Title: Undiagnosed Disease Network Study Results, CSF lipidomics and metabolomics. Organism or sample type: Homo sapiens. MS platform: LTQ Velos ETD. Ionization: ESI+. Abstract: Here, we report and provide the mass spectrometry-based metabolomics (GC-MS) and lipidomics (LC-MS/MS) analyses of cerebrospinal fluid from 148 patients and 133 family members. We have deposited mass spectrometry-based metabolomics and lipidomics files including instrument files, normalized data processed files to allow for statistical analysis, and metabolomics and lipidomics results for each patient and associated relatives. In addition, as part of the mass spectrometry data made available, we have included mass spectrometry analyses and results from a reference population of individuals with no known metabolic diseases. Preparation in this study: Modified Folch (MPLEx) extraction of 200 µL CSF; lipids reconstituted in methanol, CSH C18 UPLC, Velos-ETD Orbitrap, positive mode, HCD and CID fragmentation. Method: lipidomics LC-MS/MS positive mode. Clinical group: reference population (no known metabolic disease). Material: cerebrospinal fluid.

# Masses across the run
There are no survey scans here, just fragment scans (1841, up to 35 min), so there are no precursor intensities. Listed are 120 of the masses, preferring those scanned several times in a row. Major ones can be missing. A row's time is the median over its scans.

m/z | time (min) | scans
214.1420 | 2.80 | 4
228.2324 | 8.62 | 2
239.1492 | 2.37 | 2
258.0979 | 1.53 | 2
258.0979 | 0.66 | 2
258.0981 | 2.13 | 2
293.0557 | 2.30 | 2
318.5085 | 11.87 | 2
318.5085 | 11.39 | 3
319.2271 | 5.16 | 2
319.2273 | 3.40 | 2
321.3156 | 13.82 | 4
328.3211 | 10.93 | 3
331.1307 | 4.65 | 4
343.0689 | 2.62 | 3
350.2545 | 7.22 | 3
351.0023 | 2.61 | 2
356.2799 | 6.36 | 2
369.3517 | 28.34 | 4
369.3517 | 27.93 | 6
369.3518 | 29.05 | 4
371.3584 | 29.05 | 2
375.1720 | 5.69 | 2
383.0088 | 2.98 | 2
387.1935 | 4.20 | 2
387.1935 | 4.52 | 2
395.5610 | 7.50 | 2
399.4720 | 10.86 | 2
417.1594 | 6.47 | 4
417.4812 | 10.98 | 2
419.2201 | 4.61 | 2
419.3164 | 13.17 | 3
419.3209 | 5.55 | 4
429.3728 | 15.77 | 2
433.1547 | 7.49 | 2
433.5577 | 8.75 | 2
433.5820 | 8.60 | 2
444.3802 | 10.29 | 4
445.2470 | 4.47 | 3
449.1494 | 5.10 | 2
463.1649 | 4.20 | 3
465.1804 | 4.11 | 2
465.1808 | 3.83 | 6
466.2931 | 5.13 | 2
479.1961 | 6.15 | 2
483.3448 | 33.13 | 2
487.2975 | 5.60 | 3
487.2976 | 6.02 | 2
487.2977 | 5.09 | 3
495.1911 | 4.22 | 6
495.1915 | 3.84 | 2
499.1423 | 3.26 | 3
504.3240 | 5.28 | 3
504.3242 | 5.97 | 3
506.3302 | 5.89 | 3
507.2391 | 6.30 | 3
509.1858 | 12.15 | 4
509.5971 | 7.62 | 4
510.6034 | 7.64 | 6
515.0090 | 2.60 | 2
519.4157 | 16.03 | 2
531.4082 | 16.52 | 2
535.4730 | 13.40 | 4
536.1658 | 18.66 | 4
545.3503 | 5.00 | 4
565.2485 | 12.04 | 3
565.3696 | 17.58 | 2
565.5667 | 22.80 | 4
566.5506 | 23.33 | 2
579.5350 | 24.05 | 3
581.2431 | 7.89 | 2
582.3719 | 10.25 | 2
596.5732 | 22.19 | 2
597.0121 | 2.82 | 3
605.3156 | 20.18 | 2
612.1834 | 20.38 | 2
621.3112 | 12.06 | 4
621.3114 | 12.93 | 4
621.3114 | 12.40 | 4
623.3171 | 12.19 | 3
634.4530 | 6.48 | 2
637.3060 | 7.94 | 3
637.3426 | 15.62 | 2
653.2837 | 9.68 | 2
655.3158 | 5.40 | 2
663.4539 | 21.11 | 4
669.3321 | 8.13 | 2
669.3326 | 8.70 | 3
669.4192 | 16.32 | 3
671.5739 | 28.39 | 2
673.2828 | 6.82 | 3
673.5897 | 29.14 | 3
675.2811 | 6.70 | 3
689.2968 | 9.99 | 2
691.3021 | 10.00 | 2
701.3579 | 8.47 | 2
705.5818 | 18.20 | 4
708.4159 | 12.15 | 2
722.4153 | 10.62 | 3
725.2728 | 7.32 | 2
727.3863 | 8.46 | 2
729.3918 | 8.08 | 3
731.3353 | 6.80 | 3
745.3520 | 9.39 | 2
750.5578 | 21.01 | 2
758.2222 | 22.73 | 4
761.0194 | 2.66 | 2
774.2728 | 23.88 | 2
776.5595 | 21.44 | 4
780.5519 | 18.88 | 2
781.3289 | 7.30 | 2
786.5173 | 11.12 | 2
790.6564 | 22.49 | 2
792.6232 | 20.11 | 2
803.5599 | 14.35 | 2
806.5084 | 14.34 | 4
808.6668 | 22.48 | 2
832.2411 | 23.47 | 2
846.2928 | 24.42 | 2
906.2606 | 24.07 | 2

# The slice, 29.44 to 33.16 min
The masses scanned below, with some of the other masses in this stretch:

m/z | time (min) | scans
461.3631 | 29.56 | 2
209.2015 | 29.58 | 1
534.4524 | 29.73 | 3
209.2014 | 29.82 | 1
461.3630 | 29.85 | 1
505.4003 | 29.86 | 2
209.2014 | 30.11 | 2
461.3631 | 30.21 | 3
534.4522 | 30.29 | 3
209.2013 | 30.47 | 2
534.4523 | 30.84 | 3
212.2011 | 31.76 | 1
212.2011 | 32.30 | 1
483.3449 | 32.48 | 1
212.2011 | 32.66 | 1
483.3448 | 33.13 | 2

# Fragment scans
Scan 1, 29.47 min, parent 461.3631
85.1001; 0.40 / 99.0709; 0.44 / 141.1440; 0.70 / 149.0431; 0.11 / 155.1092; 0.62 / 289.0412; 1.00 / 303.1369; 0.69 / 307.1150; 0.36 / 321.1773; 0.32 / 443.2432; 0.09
Tentative composition C29H49O4+. A better scan would help confirm this. Some main peaks are unassigned, so the spectrum may be mixed.

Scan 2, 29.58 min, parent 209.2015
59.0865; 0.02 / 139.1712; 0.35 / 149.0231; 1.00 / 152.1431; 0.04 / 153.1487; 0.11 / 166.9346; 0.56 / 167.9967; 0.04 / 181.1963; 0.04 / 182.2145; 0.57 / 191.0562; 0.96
Ion formula C13H25N2+; adduct and structure open. A better scan would help confirm this. Some main peaks are unassigned, so the spectrum may be mixed.

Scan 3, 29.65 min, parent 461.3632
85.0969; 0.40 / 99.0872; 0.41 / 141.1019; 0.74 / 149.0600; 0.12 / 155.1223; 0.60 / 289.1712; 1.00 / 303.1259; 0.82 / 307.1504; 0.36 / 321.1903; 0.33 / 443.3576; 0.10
Tentative composition C29H49O4+. A better scan would help confirm this. Some main peaks are unassigned, so the spectrum may be mixed.

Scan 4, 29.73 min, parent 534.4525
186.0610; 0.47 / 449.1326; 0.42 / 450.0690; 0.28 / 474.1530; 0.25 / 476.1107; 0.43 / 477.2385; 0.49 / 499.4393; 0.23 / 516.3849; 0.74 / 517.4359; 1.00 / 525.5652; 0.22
Tentative composition C33H60NO4+. A better scan would help confirm this.

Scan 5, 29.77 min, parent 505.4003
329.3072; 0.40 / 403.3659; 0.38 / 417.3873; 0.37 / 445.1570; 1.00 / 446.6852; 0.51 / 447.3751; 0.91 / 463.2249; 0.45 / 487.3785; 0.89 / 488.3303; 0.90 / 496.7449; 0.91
Tentative composition C30H53N2O4+. A better scan would help confirm this.

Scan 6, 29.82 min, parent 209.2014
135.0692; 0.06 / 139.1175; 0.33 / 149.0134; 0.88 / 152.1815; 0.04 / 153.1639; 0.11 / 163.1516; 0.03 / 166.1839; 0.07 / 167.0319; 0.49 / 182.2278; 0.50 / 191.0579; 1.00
Ion formula C13H25N2+; adduct and structure open. A better scan would help confirm this. Some main peaks are unassigned, so the spectrum may be mixed.

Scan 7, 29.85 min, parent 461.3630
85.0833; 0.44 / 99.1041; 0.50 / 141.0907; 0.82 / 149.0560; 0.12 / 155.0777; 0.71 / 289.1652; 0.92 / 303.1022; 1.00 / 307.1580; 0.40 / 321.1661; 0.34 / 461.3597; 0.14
Tentative composition C29H49O4+. This ion alone may not settle the call. Some main peaks are unassigned, so the spectrum may be mixed.

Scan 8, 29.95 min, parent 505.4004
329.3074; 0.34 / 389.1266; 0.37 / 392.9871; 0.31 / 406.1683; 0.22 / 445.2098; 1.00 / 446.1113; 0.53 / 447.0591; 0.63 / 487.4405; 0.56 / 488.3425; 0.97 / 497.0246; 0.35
Tentative composition C30H53N2O4+. A better scan would help confirm this.

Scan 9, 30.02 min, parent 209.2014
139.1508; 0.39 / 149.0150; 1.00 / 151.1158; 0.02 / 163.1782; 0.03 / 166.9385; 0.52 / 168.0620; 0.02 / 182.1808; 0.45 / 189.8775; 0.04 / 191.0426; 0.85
Likely siloxane background ion. A better scan would help confirm this.

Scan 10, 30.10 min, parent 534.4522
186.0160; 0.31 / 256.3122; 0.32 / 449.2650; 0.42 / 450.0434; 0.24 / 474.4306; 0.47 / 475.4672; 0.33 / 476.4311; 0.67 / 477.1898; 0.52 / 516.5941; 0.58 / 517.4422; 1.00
Tentative composition C33H60NO4+. A better scan would help confirm this.

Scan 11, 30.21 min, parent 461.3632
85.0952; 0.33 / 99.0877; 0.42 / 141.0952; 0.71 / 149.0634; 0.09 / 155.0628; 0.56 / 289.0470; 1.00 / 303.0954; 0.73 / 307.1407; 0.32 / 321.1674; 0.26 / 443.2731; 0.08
Tentative composition C29H49O4+. This ion alone may not settle the call. Some main peaks are unassigned, so the spectrum may be mixed.

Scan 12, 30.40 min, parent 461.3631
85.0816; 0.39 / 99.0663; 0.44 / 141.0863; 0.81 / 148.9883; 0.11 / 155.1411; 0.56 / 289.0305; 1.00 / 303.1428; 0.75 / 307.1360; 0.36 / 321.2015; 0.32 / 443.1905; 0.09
Tentative composition C29H49O4+. This ion alone may not settle the call. Some main peaks are unassigned, so the spectrum may be mixed.

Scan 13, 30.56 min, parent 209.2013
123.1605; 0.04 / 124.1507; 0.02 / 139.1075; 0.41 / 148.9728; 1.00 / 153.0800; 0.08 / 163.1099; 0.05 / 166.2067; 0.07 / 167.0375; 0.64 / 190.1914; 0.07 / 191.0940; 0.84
Ion formula C13H25N2+; adduct and structure open. A better scan would help confirm this. Some main peaks are unassigned, so the spectrum may be mixed.

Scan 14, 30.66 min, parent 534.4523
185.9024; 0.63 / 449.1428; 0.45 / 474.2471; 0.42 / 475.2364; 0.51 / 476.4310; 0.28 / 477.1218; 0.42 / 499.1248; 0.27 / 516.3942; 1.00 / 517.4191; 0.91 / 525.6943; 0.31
Tentative composition C33H60NO4+. A better scan would help confirm this.

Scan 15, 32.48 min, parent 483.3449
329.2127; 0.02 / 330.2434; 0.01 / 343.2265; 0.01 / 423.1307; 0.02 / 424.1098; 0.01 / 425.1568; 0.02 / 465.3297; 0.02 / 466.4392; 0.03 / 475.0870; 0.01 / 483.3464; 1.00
Tentative composition C29H48NaO4+. This ion alone may not settle the call.

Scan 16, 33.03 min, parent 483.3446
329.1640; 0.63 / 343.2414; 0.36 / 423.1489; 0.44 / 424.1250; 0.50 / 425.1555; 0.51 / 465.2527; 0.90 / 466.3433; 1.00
Tentative composition C29H48NaO4+. This ion alone may not settle the call.

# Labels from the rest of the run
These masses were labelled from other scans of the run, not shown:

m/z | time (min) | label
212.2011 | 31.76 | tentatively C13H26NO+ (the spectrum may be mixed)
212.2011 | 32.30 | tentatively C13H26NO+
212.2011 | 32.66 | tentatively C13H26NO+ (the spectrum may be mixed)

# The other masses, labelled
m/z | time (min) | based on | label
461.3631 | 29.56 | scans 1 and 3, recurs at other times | tentatively C29H49O4+ (the spectrum may be mixed) (perhaps background, or a peak's tail)
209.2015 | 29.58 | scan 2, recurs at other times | probably C13H25N2+ (the spectrum may be mixed) (perhaps background, or a peak's tail)
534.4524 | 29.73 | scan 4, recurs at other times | tentatively C33H60NO4+ (perhaps background, or a peak's tail)
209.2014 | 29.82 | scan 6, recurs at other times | probably C13H25N2+ (the spectrum may be mixed) (perhaps background, or a peak's tail)
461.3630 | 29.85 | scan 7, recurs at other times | tentatively C29H49O4+ (the spectrum may be mixed) (perhaps background, or a peak's tail)
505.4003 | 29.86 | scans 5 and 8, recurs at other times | tentatively C30H53N2O4+ (perhaps background, or a peak's tail)
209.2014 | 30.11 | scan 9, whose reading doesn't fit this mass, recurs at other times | no label (perhaps background, or a peak's tail)
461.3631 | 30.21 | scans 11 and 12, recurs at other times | tentatively C29H49O4+ (the spectrum may be mixed) (perhaps background, or a peak's tail)
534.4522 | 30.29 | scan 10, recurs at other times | tentatively C33H60NO4+ (perhaps background, or a peak's tail)
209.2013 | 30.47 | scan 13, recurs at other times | probably C13H25N2+ (the spectrum may be mixed) (perhaps background, or a peak's tail)
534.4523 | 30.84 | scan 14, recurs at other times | tentatively C33H60NO4+ (perhaps background, or a peak's tail)
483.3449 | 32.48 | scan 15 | tentatively C29H48NaO4+
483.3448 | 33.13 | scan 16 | tentatively C29H48NaO4+